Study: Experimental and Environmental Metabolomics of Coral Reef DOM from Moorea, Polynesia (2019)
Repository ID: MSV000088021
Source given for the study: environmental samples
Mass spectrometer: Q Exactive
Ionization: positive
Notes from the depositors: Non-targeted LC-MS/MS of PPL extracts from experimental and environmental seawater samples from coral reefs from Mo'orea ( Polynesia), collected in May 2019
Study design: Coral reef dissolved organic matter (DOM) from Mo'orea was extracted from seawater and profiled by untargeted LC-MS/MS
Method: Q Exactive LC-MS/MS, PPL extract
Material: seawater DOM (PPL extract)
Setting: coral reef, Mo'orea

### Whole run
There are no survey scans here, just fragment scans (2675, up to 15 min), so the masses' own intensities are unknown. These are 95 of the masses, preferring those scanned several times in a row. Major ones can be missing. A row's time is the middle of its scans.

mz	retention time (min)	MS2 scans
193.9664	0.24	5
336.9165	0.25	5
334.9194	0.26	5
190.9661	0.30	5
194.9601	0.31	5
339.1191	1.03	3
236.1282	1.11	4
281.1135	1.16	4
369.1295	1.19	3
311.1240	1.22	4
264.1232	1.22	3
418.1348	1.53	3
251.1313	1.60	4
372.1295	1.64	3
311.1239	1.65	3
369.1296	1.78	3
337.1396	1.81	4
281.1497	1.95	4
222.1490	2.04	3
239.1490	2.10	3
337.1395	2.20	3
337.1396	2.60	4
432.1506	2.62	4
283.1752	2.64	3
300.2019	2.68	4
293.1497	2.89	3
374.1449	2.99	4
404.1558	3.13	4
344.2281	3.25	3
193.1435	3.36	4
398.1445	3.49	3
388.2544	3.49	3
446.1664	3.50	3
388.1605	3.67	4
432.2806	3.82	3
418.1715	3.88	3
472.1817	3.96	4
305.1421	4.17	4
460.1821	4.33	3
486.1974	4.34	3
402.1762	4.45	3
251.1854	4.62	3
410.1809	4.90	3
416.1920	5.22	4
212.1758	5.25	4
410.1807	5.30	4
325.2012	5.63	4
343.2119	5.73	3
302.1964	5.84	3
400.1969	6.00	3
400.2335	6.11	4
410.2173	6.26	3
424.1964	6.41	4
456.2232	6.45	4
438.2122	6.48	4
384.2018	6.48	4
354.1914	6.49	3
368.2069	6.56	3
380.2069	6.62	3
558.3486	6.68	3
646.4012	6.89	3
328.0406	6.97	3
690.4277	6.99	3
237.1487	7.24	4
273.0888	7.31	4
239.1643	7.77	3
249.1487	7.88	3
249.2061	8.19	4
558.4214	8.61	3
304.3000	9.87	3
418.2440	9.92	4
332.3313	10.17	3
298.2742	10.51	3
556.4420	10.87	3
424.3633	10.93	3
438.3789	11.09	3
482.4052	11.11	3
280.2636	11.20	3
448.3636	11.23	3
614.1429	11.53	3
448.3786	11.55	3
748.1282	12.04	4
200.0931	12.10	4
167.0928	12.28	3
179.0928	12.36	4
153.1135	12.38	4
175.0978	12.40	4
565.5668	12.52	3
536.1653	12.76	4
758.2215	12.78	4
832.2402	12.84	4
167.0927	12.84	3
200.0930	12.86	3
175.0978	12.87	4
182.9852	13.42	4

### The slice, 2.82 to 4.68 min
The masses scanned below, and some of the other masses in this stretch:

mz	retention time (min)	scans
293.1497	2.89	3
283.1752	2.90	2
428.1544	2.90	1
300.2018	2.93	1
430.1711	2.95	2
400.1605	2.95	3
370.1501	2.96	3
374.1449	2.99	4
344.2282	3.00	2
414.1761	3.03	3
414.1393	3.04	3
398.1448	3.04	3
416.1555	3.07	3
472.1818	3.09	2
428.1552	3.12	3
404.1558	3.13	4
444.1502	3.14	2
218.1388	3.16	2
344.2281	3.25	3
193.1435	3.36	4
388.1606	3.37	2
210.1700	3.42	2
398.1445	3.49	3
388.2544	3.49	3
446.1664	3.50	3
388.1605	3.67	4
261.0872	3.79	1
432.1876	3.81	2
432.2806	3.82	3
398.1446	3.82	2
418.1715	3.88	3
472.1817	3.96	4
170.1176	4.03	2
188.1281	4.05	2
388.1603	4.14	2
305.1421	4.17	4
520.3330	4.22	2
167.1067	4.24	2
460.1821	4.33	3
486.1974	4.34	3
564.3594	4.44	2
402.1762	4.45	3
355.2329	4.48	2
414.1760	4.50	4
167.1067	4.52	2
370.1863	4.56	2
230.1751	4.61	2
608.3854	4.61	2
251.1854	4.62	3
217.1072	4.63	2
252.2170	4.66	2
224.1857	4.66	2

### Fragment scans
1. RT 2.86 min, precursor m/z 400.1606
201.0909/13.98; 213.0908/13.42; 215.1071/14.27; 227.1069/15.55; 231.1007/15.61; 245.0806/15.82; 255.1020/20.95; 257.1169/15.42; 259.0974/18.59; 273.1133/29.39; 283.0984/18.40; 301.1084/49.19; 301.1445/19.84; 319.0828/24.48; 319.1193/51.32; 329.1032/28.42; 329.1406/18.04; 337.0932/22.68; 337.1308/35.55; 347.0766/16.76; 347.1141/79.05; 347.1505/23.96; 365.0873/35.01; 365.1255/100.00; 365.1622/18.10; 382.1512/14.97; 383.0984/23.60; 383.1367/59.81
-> The ion is C18H26NO9+. This scan alone may not settle the call.

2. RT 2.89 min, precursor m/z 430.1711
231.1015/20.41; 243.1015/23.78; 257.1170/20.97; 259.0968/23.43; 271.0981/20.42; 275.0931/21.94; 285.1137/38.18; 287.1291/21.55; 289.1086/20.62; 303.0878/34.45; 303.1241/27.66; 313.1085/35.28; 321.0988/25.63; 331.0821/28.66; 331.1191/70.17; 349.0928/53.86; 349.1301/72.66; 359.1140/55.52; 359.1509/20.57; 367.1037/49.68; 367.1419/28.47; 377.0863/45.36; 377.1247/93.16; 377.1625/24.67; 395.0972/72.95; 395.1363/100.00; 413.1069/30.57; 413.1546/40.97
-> Ion C19H28NO10+, likely [M+NH4]+ of C19H24O10; structure open.

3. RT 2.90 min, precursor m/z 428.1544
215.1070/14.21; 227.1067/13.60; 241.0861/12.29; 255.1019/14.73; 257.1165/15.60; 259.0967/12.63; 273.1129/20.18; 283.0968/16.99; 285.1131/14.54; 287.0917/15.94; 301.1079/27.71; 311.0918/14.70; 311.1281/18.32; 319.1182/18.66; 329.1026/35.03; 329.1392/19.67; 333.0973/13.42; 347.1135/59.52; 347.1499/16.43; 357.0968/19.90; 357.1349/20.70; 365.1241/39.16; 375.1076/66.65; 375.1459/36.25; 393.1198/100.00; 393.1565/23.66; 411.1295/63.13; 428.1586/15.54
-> Ion C19H26NO10+, likely [M+NH4]+ of C19H22O10; structure open. Estimated probability 0.90.
Peaks:
  m/z 215.1070 C14H15O2+
  m/z 227.1067 C15H15O2+
  m/z 255.1019 C16H15O3+
  m/z 257.1165 C16H17O3+
  m/z 259.0967 C15H15O4+
  m/z 273.1129 C16H17O4+
  m/z 283.0968 C17H15O4+
  m/z 285.1131 C17H17O4+
  m/z 287.0917 C16H15O5+
  m/z 301.1079 C17H17O5+
  m/z 311.0918 C18H15O5+
  m/z 319.1182 C17H19O6+
  m/z 329.1026 C18H17O6+
  m/z 333.0973 C17H17O7+
  m/z 347.1135 C18H19O7+
  m/z 357.0968 C19H17O7+
  m/z 365.1241 C18H21O8+ loss of CH5NO2
  m/z 375.1076 C19H19O8+ loss of 2 H2O + NH3
  m/z 411.1295 C19H23O10+ loss of NH3
  m/z 428.1586 C19H26NO10+ (precursor)

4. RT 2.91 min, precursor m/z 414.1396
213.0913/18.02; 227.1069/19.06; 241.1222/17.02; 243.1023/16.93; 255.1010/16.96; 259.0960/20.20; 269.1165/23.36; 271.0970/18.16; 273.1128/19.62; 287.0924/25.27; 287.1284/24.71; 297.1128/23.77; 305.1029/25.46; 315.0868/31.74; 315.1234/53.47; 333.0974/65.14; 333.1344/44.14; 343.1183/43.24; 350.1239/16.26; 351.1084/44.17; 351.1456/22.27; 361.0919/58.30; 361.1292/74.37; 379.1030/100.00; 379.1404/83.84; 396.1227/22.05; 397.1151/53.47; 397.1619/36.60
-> Ion C18H24NO10+, likely [M+NH4]+ of C18H20O10; structure open. Estimated probability 0.89.
Peaks:
  m/z 213.0913 C14H13O2+
  m/z 227.1069 C15H15O2+
  m/z 241.1222 C16H17O2+
  m/z 243.1023 C15H15O3+
  m/z 255.1010 C16H15O3+
  m/z 259.0960 C15H15O4+
  m/z 269.1165 C17H17O3+
  m/z 271.0970 C16H15O4+
  m/z 273.1128 C16H17O4+
  m/z 287.0924 C16H15O5+
  m/z 287.1284 C17H19O4+
  m/z 305.1029 C16H17O6+
  m/z 315.0868 C17H15O6+
  m/z 333.0974 C17H17O7+
  m/z 350.1239 C17H20NO7+ loss of CH2O2 + H2O
  m/z 351.1084 C17H19O8+ loss of CH5NO2
  m/z 361.0919 C18H17O8+ loss of 2 H2O + NH3
  m/z 379.1030 C18H19O9+ loss of H2O + NH3

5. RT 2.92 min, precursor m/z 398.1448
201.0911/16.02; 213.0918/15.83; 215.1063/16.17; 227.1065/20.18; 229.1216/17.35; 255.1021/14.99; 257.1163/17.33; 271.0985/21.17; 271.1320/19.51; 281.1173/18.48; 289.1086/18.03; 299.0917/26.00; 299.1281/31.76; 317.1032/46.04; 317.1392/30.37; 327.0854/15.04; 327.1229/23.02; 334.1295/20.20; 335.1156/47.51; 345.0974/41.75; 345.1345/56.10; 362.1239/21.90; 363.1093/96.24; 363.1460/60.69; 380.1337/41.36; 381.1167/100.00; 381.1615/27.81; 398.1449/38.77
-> The ion is C18H24NO9+.

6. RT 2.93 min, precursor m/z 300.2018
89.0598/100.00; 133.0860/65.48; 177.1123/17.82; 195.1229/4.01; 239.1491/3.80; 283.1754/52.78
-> Best structure, with high confidence: Hexaethylene glycol, OCCOCCOCCOCCOCCOCCO (C12H26O7, [M+NH4]+). Estimated probability 0.95. Class: Organooxygen compounds.
Peaks:
  m/z 89.0598 C4H9O2+ (piece *CCOCCO)
  m/z 133.0860 C6H13O3+ (piece *CCOCCOCCO)
  m/z 195.1229 C8H19O5+ (piece *OCCOCCOCCOCCO)
  m/z 283.1754 C12H27O7+ loss of NH3
Possible structures for C12H26O7 [M+NH4]+ (probability):
  Hexaethylene glycol, OCCOCCOCCOCCOCCOCCO (0.95)
  something else (0.05)

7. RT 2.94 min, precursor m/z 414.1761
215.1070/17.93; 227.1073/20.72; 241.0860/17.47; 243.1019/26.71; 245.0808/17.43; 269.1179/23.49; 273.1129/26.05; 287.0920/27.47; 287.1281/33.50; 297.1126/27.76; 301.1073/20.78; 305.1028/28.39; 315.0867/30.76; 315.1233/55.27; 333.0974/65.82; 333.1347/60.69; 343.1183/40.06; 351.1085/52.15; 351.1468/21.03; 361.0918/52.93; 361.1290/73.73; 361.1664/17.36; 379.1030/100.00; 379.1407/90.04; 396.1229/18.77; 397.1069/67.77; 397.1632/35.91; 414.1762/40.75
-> Ion C19H28NO9+, likely [M+NH4]+ of C19H24O9; structure open. Estimated probability 0.96.
Peaks:
  m/z 215.1070 C14H15O2+
  m/z 227.1073 C15H15O2+
  m/z 269.1179 C17H17O3+
  m/z 273.1129 C16H17O4+
  m/z 287.0920 C16H15O5+
  m/z 287.1281 C17H19O4+
  m/z 297.1126 C18H17O4+
  m/z 301.1073 C17H17O5+
  m/z 305.1028 C16H17O6+
  m/z 315.0867 C17H15O6+
  m/z 315.1233 C18H19O5+
  m/z 333.0974 C17H17O7+
  m/z 343.1183 C19H19O6+
  m/z 351.1085 C17H19O8+
  m/z 361.1290 C19H21O7+ loss of 2 H2O + NH3
  m/z 414.1762 C19H28NO9+ (precursor)

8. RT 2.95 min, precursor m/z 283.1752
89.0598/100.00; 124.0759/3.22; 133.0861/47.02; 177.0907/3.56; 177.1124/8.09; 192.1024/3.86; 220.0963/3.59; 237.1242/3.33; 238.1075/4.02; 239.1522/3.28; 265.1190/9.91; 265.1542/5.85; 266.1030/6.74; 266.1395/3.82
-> Appears at about the same time as scan 6, and the two masses fit one molecule, C12H26O7, as [M+NH4]+ there and [M+H]+ here. Likely Hexaethylene glycol, OCCOCCOCCOCCOCCOCCO (C12H26O7, [M+H]+). Estimated probability 0.81. Class: Organooxygen compounds.
Peaks:
  m/z 89.0598 C4H9O2+ (piece *CCOCCO)
  m/z 133.0861 C6H13O3+ (piece *CCOCCOCCO)
  m/z 177.1124 C8H17O4+ (piece *CCOCCOCCOCCO)
Possible structures for C12H26O7 [M+H]+ (probability):
  Hexaethylene glycol, OCCOCCOCCOCCOCCOCCO (0.81)
  something else (0.19)

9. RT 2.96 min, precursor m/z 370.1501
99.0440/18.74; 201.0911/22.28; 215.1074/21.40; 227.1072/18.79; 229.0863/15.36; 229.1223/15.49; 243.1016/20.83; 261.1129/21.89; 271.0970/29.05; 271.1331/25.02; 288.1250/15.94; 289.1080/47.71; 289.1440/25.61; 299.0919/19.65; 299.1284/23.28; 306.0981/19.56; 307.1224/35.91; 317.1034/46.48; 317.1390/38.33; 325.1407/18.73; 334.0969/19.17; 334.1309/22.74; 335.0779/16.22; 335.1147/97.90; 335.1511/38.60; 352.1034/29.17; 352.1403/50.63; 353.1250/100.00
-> The ion is C17H24NO8+.

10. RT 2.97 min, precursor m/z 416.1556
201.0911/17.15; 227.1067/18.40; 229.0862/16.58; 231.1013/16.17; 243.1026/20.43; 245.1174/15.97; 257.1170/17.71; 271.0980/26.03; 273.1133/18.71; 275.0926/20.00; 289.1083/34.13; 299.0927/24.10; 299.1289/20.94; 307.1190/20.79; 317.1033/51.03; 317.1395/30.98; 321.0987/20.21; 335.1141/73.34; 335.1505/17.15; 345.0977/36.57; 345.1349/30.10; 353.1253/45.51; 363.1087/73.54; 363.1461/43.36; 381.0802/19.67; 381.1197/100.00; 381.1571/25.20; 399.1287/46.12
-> Ion C18H26NO10+, likely [M+NH4]+ of C18H22O10; structure open.

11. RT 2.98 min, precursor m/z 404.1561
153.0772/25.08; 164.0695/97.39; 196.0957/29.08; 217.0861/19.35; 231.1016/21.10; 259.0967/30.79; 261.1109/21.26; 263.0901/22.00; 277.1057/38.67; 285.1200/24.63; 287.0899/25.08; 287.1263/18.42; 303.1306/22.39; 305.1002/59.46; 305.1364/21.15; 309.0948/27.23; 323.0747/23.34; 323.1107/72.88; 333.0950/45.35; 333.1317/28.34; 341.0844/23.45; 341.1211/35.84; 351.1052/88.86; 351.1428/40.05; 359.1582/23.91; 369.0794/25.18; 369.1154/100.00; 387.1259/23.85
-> Tentative composition C17H26NO10+. This scan alone may not settle the call.

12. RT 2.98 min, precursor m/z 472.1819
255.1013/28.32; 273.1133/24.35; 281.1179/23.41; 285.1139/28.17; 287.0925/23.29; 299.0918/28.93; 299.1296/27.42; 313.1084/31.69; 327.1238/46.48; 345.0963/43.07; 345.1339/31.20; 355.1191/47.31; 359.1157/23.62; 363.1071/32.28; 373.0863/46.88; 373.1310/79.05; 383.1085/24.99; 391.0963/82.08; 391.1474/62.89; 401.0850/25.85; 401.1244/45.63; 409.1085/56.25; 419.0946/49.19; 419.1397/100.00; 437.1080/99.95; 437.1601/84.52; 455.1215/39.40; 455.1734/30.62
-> The ion is C21H30NO11+. This scan alone may not settle the call.

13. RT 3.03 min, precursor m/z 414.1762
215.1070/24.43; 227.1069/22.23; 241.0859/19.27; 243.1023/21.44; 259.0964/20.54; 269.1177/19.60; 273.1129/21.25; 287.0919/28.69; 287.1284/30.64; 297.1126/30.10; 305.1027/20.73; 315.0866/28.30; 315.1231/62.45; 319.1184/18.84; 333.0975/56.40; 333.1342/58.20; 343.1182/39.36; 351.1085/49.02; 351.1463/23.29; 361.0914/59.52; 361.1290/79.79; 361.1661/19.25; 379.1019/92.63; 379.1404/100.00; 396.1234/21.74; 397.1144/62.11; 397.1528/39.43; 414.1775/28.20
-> Ion C19H28NO9+, likely [M+NH4]+ of C19H24O9; structure open. Estimated probability 0.98.
Peaks:
  m/z 215.1070 C14H15O2+
  m/z 227.1069 C15H15O2+
  m/z 269.1177 C17H17O3+
  m/z 273.1129 C16H17O4+
  m/z 287.0919 C16H15O5+
  m/z 287.1284 C17H19O4+
  m/z 297.1126 C18H17O4+
  m/z 305.1027 C16H17O6+
  m/z 315.0866 C17H15O6+
  m/z 315.1231 C18H19O5+
  m/z 319.1184 C17H19O6+
  m/z 333.0975 C17H17O7+
  m/z 333.1342 C18H21O6+
  m/z 343.1182 C19H19O6+
  m/z 351.1085 C17H19O8+
  m/z 361.1290 C19H21O7+ loss of 2 H2O + NH3
  m/z 414.1775 C19H28NO9+ (precursor)

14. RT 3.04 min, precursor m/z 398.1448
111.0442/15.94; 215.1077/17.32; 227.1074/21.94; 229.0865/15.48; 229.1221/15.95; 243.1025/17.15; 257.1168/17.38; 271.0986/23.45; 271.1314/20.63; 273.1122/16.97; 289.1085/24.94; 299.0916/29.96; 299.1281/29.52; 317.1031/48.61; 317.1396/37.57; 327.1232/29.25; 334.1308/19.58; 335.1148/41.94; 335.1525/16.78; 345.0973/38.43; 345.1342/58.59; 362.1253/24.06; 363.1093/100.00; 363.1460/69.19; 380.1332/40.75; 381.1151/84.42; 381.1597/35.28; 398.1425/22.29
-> The ion is C18H24NO9+.

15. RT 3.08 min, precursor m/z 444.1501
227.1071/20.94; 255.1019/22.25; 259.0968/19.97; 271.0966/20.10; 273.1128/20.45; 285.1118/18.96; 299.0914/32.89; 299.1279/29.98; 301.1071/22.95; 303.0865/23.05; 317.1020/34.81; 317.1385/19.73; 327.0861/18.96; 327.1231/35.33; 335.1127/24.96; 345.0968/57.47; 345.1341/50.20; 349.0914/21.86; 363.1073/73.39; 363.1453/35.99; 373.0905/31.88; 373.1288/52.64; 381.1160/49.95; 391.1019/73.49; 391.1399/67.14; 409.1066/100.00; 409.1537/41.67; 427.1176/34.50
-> Ion C19H26NO11+, likely [M+NH4]+ of C19H22O11; structure open. Estimated probability 0.97.
Peaks:
  m/z 227.1071 C15H15O2+
  m/z 255.1019 C16H15O3+
  m/z 259.0968 C15H15O4+
  m/z 271.0966 C16H15O4+
  m/z 273.1128 C16H17O4+
  m/z 285.1118 C17H17O4+
  m/z 299.0914 C17H15O5+
  m/z 299.1279 C18H19O4+
  m/z 301.1071 C17H17O5+
  m/z 303.0865 C16H15O6+
  m/z 317.1020 C17H17O6+
  m/z 317.1385 C18H21O5+
  m/z 327.0861 C18H15O6+
  m/z 335.1127 C17H19O7+
  m/z 345.0968 C18H17O7+
  m/z 349.0914 C17H17O8+
  m/z 363.1073 C18H19O8+
  m/z 391.1019 C19H19O9+ loss of 2 H2O + NH3

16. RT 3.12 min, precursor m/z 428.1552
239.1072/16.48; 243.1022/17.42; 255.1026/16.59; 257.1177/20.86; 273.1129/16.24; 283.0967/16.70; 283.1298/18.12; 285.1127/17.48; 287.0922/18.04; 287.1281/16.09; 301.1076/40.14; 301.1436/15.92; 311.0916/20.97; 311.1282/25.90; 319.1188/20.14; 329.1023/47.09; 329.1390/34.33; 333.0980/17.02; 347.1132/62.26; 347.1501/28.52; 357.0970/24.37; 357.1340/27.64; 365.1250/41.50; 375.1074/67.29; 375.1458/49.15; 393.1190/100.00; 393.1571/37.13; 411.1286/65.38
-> Ion C19H26NO10+, likely [M+NH4]+ of C19H22O10; structure open. Estimated probability 0.90.
Peaks:
  m/z 239.1072 C16H15O2+
  m/z 243.1022 C15H15O3+
  m/z 255.1026 C16H15O3+
  m/z 257.1177 C16H17O3+
  m/z 273.1129 C16H17O4+
  m/z 283.0967 C17H15O4+
  m/z 285.1127 C17H17O4+
  m/z 287.0922 C16H15O5+
  m/z 287.1281 C17H19O4+
  m/z 301.1076 C17H17O5+
  m/z 301.1436 C18H21O4+
  m/z 311.0916 C18H15O5+
  m/z 319.1188 C17H19O6+
  m/z 329.1023 C18H17O6+
  m/z 333.0980 C17H17O7+
  m/z 347.1132 C18H19O7+
  m/z 357.0970 C19H17O7+
  m/z 375.1074 C19H19O8+ loss of 2 H2O + NH3
  m/z 393.1190 C19H21O9+ loss of H2O + NH3
  m/z 411.1286 C19H23O10+ loss of NH3

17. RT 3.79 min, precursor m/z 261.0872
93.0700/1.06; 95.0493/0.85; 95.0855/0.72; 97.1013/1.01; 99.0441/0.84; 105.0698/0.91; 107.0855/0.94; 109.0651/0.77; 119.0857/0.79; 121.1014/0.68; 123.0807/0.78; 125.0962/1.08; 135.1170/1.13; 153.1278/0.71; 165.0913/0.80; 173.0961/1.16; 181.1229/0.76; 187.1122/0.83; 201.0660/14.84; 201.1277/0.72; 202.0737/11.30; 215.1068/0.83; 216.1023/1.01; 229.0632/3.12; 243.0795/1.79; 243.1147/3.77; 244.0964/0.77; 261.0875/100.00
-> Ion C13H13N2O4+; neutral C13H12N2O4, RDBE 9; structure open.
Peaks:
  m/z 93.0700 C7H9+
  m/z 95.0493 C6H7O+
  m/z 99.0441 C5H7O2+
  m/z 105.0698 C8H9+
  m/z 109.0651 C7H9O+
  m/z 119.0857 C9H11+
  m/z 165.0913 C10H13O2+ loss of C3N2O2
  m/z 173.0961 C12H13O+ loss of CN2O3
  m/z 201.0660 C11H9N2O2+ loss of C2H4O2
  m/z 202.0737 C11H10N2O2+•
  m/z 261.0875 C13H13N2O4+ (precursor)

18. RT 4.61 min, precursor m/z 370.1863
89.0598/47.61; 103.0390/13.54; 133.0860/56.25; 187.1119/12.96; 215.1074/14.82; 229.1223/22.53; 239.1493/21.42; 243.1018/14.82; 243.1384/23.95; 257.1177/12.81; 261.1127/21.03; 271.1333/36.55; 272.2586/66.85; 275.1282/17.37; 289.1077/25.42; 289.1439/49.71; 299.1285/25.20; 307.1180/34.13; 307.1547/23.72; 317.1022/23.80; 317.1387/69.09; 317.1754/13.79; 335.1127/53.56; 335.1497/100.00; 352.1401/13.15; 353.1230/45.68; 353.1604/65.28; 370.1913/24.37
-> Ion C18H28NO7+, likely [M+NH4]+ of C18H24O7; structure open. Estimated probability 0.98.
Peaks:
  m/z 89.0598 C4H9O2+
  m/z 103.0390 C4H7O3+
  m/z 133.0860 C6H13O3+
  m/z 187.1119 C13H15O+
  m/z 229.1223 C15H17O2+
  m/z 239.1493 C10H23O6+
  m/z 243.1018 C15H15O3+
  m/z 243.1384 C16H19O2+
  m/z 257.1177 C16H17O3+
  m/z 261.1127 C15H17O4+
  m/z 271.1333 C17H19O3+
  m/z 275.1282 C16H19O4+
  m/z 289.1077 C16H17O5+
  m/z 289.1439 C17H21O4+
  m/z 299.1285 C18H19O4+
  m/z 307.1180 C16H19O6+
  m/z 307.1547 C17H23O5+ loss of CH5NO2
  m/z 317.1387 C18H21O5+ loss of 2 H2O + NH3
  m/z 335.1497 C18H23O6+ loss of H2O + NH3
  m/z 353.1604 C18H25O7+ loss of NH3

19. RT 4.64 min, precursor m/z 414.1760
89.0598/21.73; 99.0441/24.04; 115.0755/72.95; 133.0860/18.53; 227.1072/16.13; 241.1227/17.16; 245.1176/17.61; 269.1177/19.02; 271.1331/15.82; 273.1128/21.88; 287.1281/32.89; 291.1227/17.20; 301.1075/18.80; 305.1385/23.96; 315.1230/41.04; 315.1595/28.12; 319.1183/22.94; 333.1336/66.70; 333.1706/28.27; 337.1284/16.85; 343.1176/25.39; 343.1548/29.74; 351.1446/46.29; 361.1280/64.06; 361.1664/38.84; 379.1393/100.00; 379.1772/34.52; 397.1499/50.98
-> Ion C19H28NO9+, likely [M+NH4]+ of C19H24O9; structure open. Estimated probability 0.96.
Peaks:
  m/z 89.0598 C4H9O2+
  m/z 99.0441 C5H7O2+
  m/z 115.0755 C6H11O2+
  m/z 133.0860 C6H13O3+
  m/z 227.1072 C15H15O2+
  m/z 241.1227 C16H17O2+
  m/z 245.1176 C15H17O3+
  m/z 269.1177 C17H17O3+
  m/z 271.1331 C17H19O3+
  m/z 273.1128 C16H17O4+
  m/z 287.1281 C17H19O4+
  m/z 291.1227 C16H19O5+
  m/z 301.1075 C17H17O5+
  m/z 305.1385 C17H21O5+
  m/z 315.1230 C18H19O5+
  m/z 319.1183 C17H19O6+
  m/z 333.1336 C18H21O6+
  m/z 337.1284 C17H21O7+ loss of C2H7NO2
  m/z 343.1176 C19H19O6+
  m/z 351.1446 C18H23O7+ loss of CH5NO2
  m/z 361.1280 C19H21O7+ loss of 2 H2O + NH3
  m/z 379.1393 C19H23O8+ loss of H2O + NH3
  m/z 397.1499 C19H25O9+ loss of NH3

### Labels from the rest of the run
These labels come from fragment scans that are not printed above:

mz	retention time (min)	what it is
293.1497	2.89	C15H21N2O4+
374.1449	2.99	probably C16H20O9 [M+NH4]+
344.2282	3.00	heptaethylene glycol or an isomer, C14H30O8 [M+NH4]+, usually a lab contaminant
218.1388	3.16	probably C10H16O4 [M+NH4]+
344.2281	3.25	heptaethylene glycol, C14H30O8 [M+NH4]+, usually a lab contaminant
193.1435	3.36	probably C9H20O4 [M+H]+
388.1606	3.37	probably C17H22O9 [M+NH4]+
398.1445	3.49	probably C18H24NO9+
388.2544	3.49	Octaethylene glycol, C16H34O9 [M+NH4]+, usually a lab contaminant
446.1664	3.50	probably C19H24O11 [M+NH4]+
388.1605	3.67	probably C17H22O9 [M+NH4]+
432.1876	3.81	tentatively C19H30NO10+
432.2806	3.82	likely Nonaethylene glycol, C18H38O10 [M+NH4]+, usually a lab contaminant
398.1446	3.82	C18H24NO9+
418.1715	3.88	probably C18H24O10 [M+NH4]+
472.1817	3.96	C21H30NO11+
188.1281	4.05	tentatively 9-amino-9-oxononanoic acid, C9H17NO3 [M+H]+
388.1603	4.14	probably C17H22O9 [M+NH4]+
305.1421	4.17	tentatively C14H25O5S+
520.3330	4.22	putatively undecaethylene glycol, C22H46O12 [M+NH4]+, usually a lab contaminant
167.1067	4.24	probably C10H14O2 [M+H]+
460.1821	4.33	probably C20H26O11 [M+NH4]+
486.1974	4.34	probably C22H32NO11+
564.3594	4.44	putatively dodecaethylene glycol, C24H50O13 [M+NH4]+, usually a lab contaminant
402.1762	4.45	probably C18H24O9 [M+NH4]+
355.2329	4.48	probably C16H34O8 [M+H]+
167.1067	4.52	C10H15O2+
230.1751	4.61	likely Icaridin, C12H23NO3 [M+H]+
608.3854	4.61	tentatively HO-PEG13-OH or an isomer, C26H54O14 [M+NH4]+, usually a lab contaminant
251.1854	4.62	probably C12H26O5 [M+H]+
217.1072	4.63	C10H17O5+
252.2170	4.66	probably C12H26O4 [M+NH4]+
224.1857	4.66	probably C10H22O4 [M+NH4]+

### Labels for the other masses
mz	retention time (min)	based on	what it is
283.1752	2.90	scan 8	likely Hexaethylene glycol, C12H26O7 [M+H]+, usually a lab contaminant
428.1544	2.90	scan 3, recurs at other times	probably C19H22O10 [M+NH4]+ (perhaps background, or a peak's tail)
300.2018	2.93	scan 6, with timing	probably [M+NH4]+ of the molecule that gives 283.1752 (likely Hexaethylene glycol), usually a lab contaminant
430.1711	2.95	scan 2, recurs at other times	probably C19H24O10 [M+NH4]+ (perhaps background, or a peak's tail)
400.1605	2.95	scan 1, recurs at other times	probably C18H26NO9+ (perhaps background, or a peak's tail)
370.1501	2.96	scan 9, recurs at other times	probably C17H24NO8+ (perhaps background, or a peak's tail)
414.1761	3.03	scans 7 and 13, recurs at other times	probably C19H24O9 [M+NH4]+ (perhaps background, or a peak's tail)
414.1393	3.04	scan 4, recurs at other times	probably C18H20O10 [M+NH4]+ (perhaps background, or a peak's tail)
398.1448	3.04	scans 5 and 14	probably C18H24NO9+
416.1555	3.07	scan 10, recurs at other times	probably C18H22O10 [M+NH4]+ (perhaps background, or a peak's tail)
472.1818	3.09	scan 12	probably C21H30NO11+
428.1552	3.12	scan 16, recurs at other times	probably C19H22O10 [M+NH4]+ (perhaps background, or a peak's tail)
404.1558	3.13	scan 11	tentatively C17H26NO10+
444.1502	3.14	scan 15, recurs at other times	probably C19H22O11 [M+NH4]+ (perhaps background, or a peak's tail)
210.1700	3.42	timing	probably [M+NH4]+ of the molecule that gives 193.1435 (C9H20O4)
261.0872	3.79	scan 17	C13H13N2O4+
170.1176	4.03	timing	probably [M+H-H2O]+ of the molecule that gives 188.1281 (tentatively 9-amino-9-oxononanoic acid)
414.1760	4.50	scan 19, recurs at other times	probably C19H24O9 [M+NH4]+ (perhaps background, or a peak's tail)
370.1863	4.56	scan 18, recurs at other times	probably C18H24O7 [M+NH4]+ (perhaps background, or a peak's tail)

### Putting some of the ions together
- At 2.90 min, 2 masses probably come from one molecule, likely Hexaethylene glycol (C12H26O7), usually a lab contaminant: 283.1752 [M+H]+ and 300.2018 [M+NH4]+.
- At 3.36 min, 2 masses probably come from one molecule, C9H20O4: 193.1435 [M+H]+ and 210.1700 [M+NH4]+.
- At 4.05 min, 2 masses probably come from one molecule, tentatively 9-amino-9-oxononanoic acid (C9H17NO3): 188.1281 [M+H]+ and 170.1176 [M+H-H2O]+.